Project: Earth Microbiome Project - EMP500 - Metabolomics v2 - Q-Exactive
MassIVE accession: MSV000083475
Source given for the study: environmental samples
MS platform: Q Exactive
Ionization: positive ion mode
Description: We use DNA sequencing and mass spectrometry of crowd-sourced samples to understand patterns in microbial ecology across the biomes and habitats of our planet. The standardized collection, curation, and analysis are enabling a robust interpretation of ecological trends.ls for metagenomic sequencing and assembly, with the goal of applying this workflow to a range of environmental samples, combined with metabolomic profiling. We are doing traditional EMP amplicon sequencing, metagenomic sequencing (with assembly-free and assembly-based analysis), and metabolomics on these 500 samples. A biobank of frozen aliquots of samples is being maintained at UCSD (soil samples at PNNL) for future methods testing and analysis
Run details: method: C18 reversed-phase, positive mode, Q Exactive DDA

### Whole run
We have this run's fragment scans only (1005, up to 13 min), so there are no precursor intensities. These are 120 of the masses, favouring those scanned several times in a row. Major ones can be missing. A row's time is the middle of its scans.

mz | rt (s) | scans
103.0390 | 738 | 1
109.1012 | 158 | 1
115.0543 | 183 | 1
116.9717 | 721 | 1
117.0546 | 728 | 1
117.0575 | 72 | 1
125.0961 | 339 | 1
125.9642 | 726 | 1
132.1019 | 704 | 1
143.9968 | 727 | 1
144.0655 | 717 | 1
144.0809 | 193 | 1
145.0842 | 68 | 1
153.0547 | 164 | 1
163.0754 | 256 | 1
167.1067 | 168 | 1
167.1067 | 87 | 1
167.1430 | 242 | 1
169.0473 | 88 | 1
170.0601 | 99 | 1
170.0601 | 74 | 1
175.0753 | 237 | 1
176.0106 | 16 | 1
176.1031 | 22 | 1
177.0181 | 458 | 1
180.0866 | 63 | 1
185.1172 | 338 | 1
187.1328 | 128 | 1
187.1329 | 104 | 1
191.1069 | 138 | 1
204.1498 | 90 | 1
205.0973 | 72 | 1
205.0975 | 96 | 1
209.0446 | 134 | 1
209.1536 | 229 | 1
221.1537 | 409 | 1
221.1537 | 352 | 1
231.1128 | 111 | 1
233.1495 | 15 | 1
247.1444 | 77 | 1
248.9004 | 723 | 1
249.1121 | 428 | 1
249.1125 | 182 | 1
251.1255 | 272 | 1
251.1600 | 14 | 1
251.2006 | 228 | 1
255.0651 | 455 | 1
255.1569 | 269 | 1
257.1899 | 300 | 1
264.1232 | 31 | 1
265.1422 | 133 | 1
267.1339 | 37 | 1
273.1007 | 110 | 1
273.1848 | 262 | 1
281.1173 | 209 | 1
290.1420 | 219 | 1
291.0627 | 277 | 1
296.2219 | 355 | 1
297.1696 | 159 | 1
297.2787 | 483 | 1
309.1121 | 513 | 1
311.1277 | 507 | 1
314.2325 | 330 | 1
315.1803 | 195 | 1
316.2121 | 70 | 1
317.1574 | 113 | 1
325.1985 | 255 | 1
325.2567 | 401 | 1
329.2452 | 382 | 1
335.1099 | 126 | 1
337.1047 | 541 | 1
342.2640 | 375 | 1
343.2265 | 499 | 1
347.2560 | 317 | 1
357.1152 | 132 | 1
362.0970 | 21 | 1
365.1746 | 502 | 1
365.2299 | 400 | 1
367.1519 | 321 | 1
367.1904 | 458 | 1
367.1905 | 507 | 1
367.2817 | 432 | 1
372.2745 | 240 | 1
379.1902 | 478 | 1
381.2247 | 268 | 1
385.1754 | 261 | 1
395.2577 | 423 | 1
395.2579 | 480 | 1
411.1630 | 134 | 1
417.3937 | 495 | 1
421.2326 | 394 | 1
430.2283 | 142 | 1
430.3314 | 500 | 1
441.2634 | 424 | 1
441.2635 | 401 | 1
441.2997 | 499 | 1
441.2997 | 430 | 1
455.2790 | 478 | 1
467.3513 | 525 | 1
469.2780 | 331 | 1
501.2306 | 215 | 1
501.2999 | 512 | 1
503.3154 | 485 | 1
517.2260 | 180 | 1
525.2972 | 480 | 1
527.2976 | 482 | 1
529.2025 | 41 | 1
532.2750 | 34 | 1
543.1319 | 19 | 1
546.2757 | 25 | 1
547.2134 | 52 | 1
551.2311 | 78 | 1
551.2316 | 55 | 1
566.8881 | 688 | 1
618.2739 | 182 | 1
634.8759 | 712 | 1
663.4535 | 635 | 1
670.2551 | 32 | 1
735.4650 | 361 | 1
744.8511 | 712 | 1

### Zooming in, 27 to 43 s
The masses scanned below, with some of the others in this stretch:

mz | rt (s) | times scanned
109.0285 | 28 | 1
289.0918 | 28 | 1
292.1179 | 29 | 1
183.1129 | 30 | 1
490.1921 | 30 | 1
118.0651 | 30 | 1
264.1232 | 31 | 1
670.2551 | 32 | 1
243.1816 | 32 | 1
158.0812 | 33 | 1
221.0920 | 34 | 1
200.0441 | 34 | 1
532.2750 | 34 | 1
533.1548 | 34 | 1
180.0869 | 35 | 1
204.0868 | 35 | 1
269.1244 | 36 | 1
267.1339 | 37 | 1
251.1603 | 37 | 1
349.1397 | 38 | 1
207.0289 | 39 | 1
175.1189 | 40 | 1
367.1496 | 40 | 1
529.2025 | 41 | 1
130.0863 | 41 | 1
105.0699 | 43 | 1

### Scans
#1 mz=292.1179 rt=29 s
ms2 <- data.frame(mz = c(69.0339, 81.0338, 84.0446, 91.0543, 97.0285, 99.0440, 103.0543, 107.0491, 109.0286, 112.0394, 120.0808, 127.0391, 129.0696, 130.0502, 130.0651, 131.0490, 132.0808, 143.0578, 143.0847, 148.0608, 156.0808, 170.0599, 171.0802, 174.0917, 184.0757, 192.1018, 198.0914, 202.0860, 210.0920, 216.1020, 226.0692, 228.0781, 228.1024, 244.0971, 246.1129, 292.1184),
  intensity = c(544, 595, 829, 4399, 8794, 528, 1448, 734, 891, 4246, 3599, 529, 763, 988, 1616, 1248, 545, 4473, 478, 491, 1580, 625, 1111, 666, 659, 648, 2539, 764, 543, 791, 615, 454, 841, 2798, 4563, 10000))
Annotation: Ion formula probably C15H18NO5+.
Assigned peaks:
  292.1184 C15H18NO5+ precursor
  246.1129 C14H16NO3+ (loss of CH2O2)
  244.0971 C14H14NO3+ (loss of CH4O2)
  228.1024 C14H14NO2+ (loss of CH2O2 + H2O)
  216.1020 C13H14NO2+ (loss of C2H4O3)
  210.0920 C14H12NO+
  202.0860 C12H12NO2+ (loss of C3H6O3)
  198.0914 C13H12NO+ (loss of C2H6O4)
  192.1018 C11H14NO2+
  184.0757 C12H10NO+
  174.0917 C11H12NO+
  171.0802 C12H11O+
  170.0599 C11H8NO+
  156.0808 C11H10N+
  148.0608 C5H10NO4+
  143.0847 C11H11+
  132.0808 C9H10N+
  131.0490 C9H7O+
  130.0651 C9H8N+
  130.0502 C5H8NO3+
  129.0696 C10H9+
  127.0391 C6H7O3+
  120.0808 C8H10N+
  112.0394 C5H6NO2+
  109.0286 C6H5O2+
  107.0491 C7H7O+
  103.0543 C8H7+
  99.0440 C5H7O2+
  97.0285 C5H5O2+
  91.0543 C7H7+
  84.0446 C4H6NO+
  81.0338 C5H5O+
  69.0339 C4H5O+

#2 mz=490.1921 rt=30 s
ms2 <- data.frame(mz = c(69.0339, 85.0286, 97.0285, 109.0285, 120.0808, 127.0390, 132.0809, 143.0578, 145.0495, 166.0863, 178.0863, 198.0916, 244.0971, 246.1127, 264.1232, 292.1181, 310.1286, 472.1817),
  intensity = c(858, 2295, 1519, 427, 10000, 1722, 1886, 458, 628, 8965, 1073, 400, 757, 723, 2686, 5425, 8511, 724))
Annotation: The ion is C21H32NO12+. Likely class: Carboxylic acids and derivatives.
Assigned peaks:
  472.1817 C21H30NO11+ (loss of H2O)
  310.1286 C15H20NO6+
  292.1181 C15H18NO5+
  264.1232 C14H18NO4+
  246.1127 C14H16NO3+
  244.0971 C14H14NO3+
  198.0916 C13H12NO+
  178.0863 C10H12NO2+
  166.0863 C9H12NO2+
  145.0495 C6H9O4+
  132.0809 C9H10N+
  127.0390 C6H7O3+
  120.0808 C8H10N+
  109.0285 C6H5O2+
  97.0285 C5H5O2+
  85.0286 C4H5O2+
  69.0339 C4H5O+

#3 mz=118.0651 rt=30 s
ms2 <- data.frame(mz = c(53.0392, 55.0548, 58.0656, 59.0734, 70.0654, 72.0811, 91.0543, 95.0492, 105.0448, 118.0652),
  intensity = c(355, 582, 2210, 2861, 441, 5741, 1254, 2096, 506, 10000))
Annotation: The ion is C8H8N+.

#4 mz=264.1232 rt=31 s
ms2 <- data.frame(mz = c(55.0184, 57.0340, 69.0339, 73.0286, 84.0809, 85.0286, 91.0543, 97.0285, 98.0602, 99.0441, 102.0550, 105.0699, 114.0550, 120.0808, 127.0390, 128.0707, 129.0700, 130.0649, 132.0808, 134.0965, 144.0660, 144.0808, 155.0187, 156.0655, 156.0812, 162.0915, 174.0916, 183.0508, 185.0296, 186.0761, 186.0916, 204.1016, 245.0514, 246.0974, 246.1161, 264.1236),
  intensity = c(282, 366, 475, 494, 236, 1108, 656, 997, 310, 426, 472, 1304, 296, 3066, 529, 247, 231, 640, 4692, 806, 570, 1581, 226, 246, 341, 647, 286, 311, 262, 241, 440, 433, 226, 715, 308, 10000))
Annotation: The ion is C14H18NO4+.
Assigned peaks:
  264.1236 C14H18NO4+ precursor
  204.1016 C12H14NO2+ (loss of C2H4O2)
  186.0916 C12H12NO+ (loss of C2H6O3)
  186.0761 C8H12NO4+ (loss of C6H6)
  174.0916 C11H12NO+ (loss of C3H6O3)
  162.0915 C10H12NO+
  156.0812 C11H10N+
  156.0655 C7H10NO3+
  144.0808 C10H10N+
  144.0660 C6H10NO3+
  134.0965 C9H12N+
  132.0808 C9H10N+
  130.0649 C9H8N+
  129.0700 C10H9+
  128.0707 C6H10NO2+
  127.0390 C6H7O3+
  120.0808 C8H10N+
  114.0550 C5H8NO2+
  105.0699 C8H9+
  102.0550 C4H8NO2+
  99.0441 C5H7O2+
  98.0602 C5H8NO+
  97.0285 C5H5O2+
  91.0543 C7H7+
  85.0286 C4H5O2+
  84.0809 C5H10N+
  73.0286 C3H5O2+
  69.0339 C4H5O+
  57.0340 C3H5O+
  55.0184 C3H3O+

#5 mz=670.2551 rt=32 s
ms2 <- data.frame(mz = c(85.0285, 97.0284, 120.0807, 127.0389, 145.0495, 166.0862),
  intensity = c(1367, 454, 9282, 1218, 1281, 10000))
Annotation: Formula only (level 4): ion C27H44NO18+; adduct uncertain.
Assigned peaks:
  166.0862 C9H12NO2+
  145.0495 C6H9O4+
  127.0389 C6H7O3+
  97.0284 C5H5O2+
  85.0285 C4H5O2+

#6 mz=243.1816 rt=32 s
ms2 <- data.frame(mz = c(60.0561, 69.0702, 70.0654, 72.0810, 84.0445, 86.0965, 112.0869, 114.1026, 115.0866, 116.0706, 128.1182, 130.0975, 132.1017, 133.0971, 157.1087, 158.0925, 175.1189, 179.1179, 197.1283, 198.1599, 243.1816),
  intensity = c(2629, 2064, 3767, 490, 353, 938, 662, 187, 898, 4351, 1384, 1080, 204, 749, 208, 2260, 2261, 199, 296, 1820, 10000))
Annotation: Tentatively CC(C)=CCN=C(N)NCCCC(N)C(=O)O (C11H22N4O2, [M+H]+). Likely class: Carboxylic acids and derivatives.
Assigned peaks:
  243.1816 C11H23N4O2+ precursor
  198.1599 C10H20N3O+ (loss of CH3NO)
  197.1283 C10H17N2O2+ (loss of CH6N2)
  179.1179 C10H15N2O+
  175.1189 C6H15N4O2+ (loss of C5H8)
  158.0925 C6H12N3O2+ (loss of C5H11N)
  157.1087 C6H13N4O+ (loss of C5H10O)
  133.0971 C5H13N2O2+
  130.0975 C5H12N3O+
  128.1182 C6H14N3+
  116.0706 C5H10NO2+
  115.0866 C5H11N2O+
  114.1026 C5H12N3+
  112.0869 C5H10N3+
  86.0965 C5H12N+
  84.0445 C4H6NO+
  72.0810 C4H10N+
  70.0654 C4H8N+
  69.0702 C5H9+
Structure candidates for C11H22N4O2 [M+H]+, most likely first:
  0.67 CC(C)=CCN=C(N)NCCCC(N)C(=O)O
  0.33 not listed

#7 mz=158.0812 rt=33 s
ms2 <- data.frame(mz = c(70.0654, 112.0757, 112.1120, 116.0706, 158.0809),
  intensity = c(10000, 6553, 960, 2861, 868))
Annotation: [M+H]+ of C7H11NO3, probably N-acetylproline, CC(=O)N1CCCC1C(=O)O. Likely class: Carboxylic acids and derivatives.
Assigned peaks:
  158.0809 C7H12NO3+ precursor
  116.0706 C5H10NO2+ (loss of C2H2O)
  112.0757 C6H10NO+ (loss of CH2O2)
  70.0654 C4H8N+ pyrrolinium (proline/pyrrolidine immonium)
Structure candidates for C7H11NO3 [M+H]+, most likely first:
  0.82 N-acetylproline, CC(=O)N1CCCC1C(=O)O
  0.18 not listed

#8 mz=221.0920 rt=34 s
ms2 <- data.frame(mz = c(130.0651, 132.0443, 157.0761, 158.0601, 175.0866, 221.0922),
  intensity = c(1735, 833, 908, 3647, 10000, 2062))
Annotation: Tentatively Oxindolylalanine, NC(CC1C(=O)Nc2ccccc21)C(=O)O (C11H12N2O3, [M+H]+). Likely class: Indoles and derivatives.
Assigned peaks:
  221.0922 C11H13N2O3+ precursor
  175.0866 C10H11N2O+ (loss of CH2O2)
  158.0601 C10H8NO+ (loss of CH5NO2)
  157.0761 C10H9N2+ (loss of CH2O2 + H2O)
  132.0443 C8H6NO+ (loss of C3H7NO2)
  130.0651 C9H8N+ (loss of C2H5NO3)
Structure candidates for C11H12N2O3 [M+H]+, most likely first:
  0.64 Oxindolylalanine, NC(CC1C(=O)Nc2ccccc21)C(=O)O
  0.04 O=C(O)C1CC2c3ccccc3NOC2N1
  0.04 2-(3-amino-2-oxo-3,4-dihydro-1H-quinolin-4-yl)acetic acid, NC1C(=O)Nc2ccccc2C1CC(=O)O
  0.03 O=C(O)C1CC2(O)c3ccccc3NC2N1
  0.25 not listed

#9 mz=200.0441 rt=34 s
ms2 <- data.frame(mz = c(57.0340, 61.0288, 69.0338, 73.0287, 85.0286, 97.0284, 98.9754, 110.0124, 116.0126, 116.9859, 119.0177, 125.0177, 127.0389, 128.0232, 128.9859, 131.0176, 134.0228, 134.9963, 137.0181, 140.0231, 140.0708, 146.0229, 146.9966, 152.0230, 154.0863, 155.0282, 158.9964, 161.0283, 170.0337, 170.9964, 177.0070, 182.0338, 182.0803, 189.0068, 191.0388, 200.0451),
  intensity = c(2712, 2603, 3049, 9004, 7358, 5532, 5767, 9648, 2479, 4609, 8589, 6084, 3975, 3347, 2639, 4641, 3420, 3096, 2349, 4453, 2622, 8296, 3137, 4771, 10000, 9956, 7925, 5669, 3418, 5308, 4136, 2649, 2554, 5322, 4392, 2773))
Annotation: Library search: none. Formula: undetermined. Mass differences fit H2O to 182.0338, CH2O to 170.0337, C2H4O2 to 140.0231. Fragments with one fitting formula: 127.0389 C6H7O3+, 97.0284 C5H5O2+, 69.0338 C4H5O+, 61.0288 C2H5O2+.

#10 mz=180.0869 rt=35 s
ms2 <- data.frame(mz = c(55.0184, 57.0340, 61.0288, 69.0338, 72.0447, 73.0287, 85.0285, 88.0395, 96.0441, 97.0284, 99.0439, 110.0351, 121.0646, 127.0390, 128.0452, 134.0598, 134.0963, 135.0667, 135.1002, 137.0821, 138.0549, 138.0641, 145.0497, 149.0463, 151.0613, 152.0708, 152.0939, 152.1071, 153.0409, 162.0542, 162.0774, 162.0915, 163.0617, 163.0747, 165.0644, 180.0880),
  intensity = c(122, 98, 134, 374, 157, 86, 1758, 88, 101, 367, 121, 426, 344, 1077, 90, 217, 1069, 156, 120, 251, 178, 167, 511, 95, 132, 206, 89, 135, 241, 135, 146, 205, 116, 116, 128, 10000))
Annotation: The ion is C6H14NO5+.
Assigned peaks:
  180.0880 C6H14NO5+ precursor
  145.0497 C6H9O4+ (loss of H2O + NH3)
  127.0390 C6H7O3+ (loss of 2 H2O + NH3)
  99.0439 C5H7O2+
  97.0284 C5H5O2+
  96.0441 C5H6NO+
  88.0395 C3H6NO2+ (loss of C3H8O3)
  85.0285 C4H5O2+
  73.0287 C3H5O2+
  72.0447 C3H6NO+
  69.0338 C4H5O+
  61.0288 C2H5O2+
  57.0340 C3H5O+
  55.0184 C3H3O+

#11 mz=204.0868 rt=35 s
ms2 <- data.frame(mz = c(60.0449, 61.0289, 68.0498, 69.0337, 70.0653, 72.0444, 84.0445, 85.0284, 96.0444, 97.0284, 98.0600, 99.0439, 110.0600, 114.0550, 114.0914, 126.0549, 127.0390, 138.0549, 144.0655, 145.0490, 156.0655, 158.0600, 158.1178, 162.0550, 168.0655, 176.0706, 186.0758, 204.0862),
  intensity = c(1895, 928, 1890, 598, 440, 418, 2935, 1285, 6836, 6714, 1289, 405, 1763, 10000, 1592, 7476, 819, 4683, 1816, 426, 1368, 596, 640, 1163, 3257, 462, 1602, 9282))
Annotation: The ion is C8H14NO5+. Likely class: Organooxygen compounds.
Assigned peaks:
  204.0862 C8H14NO5+ precursor
  186.0758 C8H12NO4+ (loss of H2O)
  168.0655 C8H10NO3+ (loss of 2 H2O)
  156.0655 C7H10NO3+ (loss of CH4O2)
  145.0490 C6H9O4+ (loss of C2H5NO)
  144.0655 C6H10NO3+ (loss of C2H4O2)
  138.0549 C7H8NO2+
  127.0390 C6H7O3+ (loss of C2H7NO2)
  126.0549 C6H8NO2+ (loss of C2H6O3)
  114.0914 C6H12NO+ (loss of C2H2O4)
  114.0550 C5H8NO2+ (loss of C3H6O3)
  110.0600 C6H8NO+ (loss of C2H6O4)
  99.0439 C5H7O2+
  98.0600 C5H8NO+
  97.0284 C5H5O2+
  96.0444 C5H6NO+
  85.0284 C4H5O2+
  84.0445 C4H6NO+
  72.0444 C3H6NO+
  70.0653 C4H8N+
  69.0337 C4H5O+
  68.0498 C4H6N+
  61.0289 C2H5O2+
  60.0449 C2H6NO+

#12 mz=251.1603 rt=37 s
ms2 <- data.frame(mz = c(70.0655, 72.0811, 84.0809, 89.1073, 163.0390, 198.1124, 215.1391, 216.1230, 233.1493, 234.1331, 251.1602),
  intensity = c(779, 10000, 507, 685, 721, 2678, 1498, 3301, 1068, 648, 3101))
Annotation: Likely formula C10H22N2O5 ([M+H]+, ion C10H23N2O5+). Likely class: Organooxygen compounds.
Assigned peaks:
  251.1602 C10H23N2O5+ precursor
  234.1331 C10H20NO5+ (loss of NH3)
  233.1493 C10H21N2O4+ (loss of H2O)
  216.1230 C10H18NO4+ (loss of H2O + NH3)
  215.1391 C10H19N2O3+ (loss of 2 H2O)
  198.1124 C10H16NO3+ (loss of 2 H2O + NH3)
  89.1073 C4H13N2+
  84.0809 C5H10N+
  72.0811 C4H10N+
  70.0655 C4H8N+
Structure candidates for C10H22N2O5 [M+H]+, most likely first:
  0.05 NCCCCNCC(=O)C(O)C(O)C(O)CO (in silico)
  0.04 NCCCCNC1C(O)OC(CO)C(O)C1O (in silico)
  0.04 NCCCCNCC1(O)OC(CO)C(O)C1O (in silico)
  0.03 NCCCCNC(C=O)C(O)C(O)C(O)CO (in silico)
  0.84 not listed

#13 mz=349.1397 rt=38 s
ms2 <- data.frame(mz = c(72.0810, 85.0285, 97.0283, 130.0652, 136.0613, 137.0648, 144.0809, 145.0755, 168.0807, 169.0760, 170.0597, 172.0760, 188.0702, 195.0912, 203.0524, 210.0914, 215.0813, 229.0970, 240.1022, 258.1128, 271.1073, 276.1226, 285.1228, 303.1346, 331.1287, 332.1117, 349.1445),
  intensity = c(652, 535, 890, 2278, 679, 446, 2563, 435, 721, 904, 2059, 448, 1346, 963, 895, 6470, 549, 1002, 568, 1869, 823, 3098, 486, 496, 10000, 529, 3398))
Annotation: The ion is C17H21N2O6+.
Assigned peaks:
  331.1287 C17H19N2O5+ (loss of H2O)
  303.1346 C16H19N2O4+ (loss of CH2O2)
  285.1228 C16H17N2O3+ (loss of CH2O2 + H2O)
  276.1226 C15H18NO4+ (loss of C2H3NO2)
  271.1073 C15H15N2O3+ (loss of C2H6O3)
  258.1128 C15H16NO3+ (loss of C2H5NO3)
  240.1022 C15H14NO2+
  229.0970 C13H13N2O2+
  215.0813 C12H11N2O2+
  210.0914 C14H12NO+
  195.0912 C13H11N2+
  188.0702 C11H10NO2+
  172.0760 C11H10NO+
  170.0597 C11H8NO+
  169.0760 C11H9N2+
  168.0807 C12H10N+
  145.0755 C9H9N2+
  144.0809 C10H10N+
  136.0613 C4H10NO4+
  130.0652 C9H8N+
  97.0283 C5H5O2+
  85.0285 C4H5O2+
  72.0810 C4H10N+

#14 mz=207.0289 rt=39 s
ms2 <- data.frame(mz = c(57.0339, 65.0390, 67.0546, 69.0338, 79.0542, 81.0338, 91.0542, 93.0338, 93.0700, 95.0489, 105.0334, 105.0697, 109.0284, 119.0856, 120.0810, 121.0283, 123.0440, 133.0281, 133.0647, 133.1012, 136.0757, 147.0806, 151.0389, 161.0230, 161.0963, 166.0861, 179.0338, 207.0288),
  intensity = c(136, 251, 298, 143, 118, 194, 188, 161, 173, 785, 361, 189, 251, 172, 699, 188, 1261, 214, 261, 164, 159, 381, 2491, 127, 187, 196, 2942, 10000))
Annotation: Formula only (level 4): ion C10H7O5+; adduct uncertain.
Assigned peaks:
  207.0288 C10H7O5+ precursor
  179.0338 C9H7O4+ (loss of CO)
  161.0230 C9H5O3+ (loss of CH2O2)
  151.0389 C8H7O3+ (loss of C2O2)
  133.0281 C8H5O2+ (loss of C2H2O3)
  123.0440 C7H7O2+ (loss of C3O3)
  121.0283 C7H5O2+ (loss of C3H2O3)
  109.0284 C6H5O2+ (loss of C4H2O3)
  105.0334 C7H5O+
  93.0338 C6H5O+
  91.0542 C7H7+

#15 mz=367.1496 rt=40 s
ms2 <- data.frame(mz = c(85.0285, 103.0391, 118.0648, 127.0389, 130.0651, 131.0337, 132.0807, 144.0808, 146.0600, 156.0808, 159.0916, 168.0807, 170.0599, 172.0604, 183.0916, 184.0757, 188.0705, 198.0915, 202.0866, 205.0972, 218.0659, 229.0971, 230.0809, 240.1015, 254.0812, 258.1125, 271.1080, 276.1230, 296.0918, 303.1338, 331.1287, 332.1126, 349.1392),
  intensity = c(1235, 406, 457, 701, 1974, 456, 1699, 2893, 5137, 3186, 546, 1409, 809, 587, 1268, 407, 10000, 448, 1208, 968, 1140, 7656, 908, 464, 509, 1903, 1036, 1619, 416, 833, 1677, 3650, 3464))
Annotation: C17H22N2O7, [M+H]+: 1-beta-D-Glucopyranosyl-L-tryptophan or an isomer (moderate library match). NC(Cc1cn(C2OC(CO)C(O)C(O)C2O)c2ccccc12)C(=O)O. Class: Nucleosides, nucleotides, and analogues / Nucleoside and nucleotide analogues.
Assigned peaks:
  332.1126 C17H18NO6+ (loss of H2O + NH3)
  303.1338 C16H19N2O4+ (loss of CH2O2 + H2O)
  276.1230 C15H18NO4+ (loss of C2H5NO3)
  258.1125 C15H16NO3+
  240.1015 C15H14NO2+
  230.0809 C13H12NO3+
  229.0971 C13H13N2O2+
  218.0659 C8H12NO6+
  202.0866 C12H12NO2+
  198.0915 C13H12NO+
  188.0705 C11H10NO2+
  184.0757 C12H10NO+
  183.0916 C12H11N2+
  172.0604 C7H10NO4+
  170.0599 C11H8NO+
  168.0807 C12H10N+
  159.0916 C10H11N2+
  156.0808 C11H10N+
  146.0600 C9H8NO+
  144.0808 C10H10N+
  132.0807 C9H10N+
  130.0651 C9H8N+
  118.0648 C8H8N+
  85.0285 C4H5O2+

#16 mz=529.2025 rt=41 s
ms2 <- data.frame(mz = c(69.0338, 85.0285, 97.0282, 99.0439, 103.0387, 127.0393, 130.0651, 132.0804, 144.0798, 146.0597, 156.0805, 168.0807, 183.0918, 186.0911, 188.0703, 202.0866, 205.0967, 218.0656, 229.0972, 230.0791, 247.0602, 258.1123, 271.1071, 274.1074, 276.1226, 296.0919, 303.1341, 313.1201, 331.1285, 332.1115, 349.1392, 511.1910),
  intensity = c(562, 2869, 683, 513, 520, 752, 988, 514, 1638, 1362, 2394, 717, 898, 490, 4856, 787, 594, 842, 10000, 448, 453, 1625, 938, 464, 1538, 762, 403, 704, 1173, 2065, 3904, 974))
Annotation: Likely formula C23H32N2O12 ([M+H]+, ion C23H33N2O12+).
Assigned peaks:
  511.1910 C23H31N2O11+ (loss of H2O)
  349.1392 C17H21N2O6+
  331.1285 C17H19N2O5+
  303.1341 C16H19N2O4+
  276.1226 C15H18NO4+
  274.1074 C15H16NO4+
  271.1071 C15H15N2O3+
  258.1123 C15H16NO3+
  247.0602 C13H11O5+
  229.0972 C13H13N2O2+
  218.0656 C8H12NO6+
  205.0967 C11H13N2O2+
  202.0866 C12H12NO2+
  188.0703 C11H10NO2+
  186.0911 C12H12NO+
  183.0918 C12H11N2+
  168.0807 C12H10N+
  156.0805 C11H10N+
  146.0597 C9H8NO+
  144.0798 C10H10N+
  132.0804 C9H10N+
  130.0651 C9H8N+
  127.0393 C6H7O3+
  103.0387 C4H7O3+
  99.0439 C5H7O2+
  97.0282 C5H5O2+
  85.0285 C4H5O2+
  69.0338 C4H5O+

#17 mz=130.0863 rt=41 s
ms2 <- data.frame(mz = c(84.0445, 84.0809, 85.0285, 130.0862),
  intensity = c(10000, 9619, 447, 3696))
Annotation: Tentatively Pipecolic acid, O=C(O)C1CCCCN1 (C6H11NO2, [M+H]+). Likely class: Carboxylic acids and derivatives.
Assigned peaks:
  130.0862 C6H12NO2+ precursor
  85.0285 C4H5O2+ (loss of C2H7N)
  84.0809 C5H10N+ (loss of CH2O2)
  84.0445 C4H6NO+ (loss of C2H6O)
Structure candidates for C6H11NO2 [M+H]+, most likely first:
  0.70 Pipecolic acid, O=C(O)C1CCCCN1
  0.30 not listed

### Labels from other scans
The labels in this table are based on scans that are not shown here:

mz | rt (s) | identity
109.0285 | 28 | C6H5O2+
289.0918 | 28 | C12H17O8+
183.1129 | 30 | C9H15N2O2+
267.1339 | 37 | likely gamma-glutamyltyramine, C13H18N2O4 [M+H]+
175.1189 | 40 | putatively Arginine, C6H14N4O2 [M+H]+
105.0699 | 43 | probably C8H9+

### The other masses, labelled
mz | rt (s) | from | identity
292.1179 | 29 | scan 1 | tentatively C15H18NO5+
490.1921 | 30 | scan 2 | C21H32NO12+
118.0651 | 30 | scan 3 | probably C8H8N+
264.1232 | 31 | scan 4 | C14H18NO4+
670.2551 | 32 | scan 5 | C27H44NO18+
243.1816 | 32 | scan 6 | tentatively CC(C)=CCN=C(N)NCCCC(N)C(=O)O, C11H22N4O2 [M+H]+
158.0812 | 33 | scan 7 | likely N-acetylproline, C7H11NO3 [M+H]+
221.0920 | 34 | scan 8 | tentatively Oxindolylalanine, C11H12N2O3 [M+H]+
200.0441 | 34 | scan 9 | unknown
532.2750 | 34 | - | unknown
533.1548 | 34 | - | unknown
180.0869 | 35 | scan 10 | C6H14NO5+
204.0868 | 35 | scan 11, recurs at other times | C8H14NO5+ (perhaps background, or a peak's tail)
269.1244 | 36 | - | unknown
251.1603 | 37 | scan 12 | probably C10H22N2O5 [M+H]+
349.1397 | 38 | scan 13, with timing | probably [M+H-H2O]+ of the molecule that gives 367.1496 (tentatively 1-beta-D-Glucopyranosyl-L-tryptophan or an isomer)
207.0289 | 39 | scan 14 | C10H7O5+
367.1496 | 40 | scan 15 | tentatively 1-beta-D-Glucopyranosyl-L-tryptophan or an isomer, C17H22N2O7 [M+H]+
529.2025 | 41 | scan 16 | probably C23H32N2O12 [M+H]+
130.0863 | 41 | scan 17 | tentatively Pipecolic acid, C6H11NO2 [M+H]+

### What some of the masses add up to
- At 40 s, 2 masses probably come from one molecule, tentatively 1-beta-D-Glucopyranosyl-L-tryptophan or an isomer (C17H22N2O7): 367.1496 [M+H]+ and 349.1397 [M+H-H2O]+.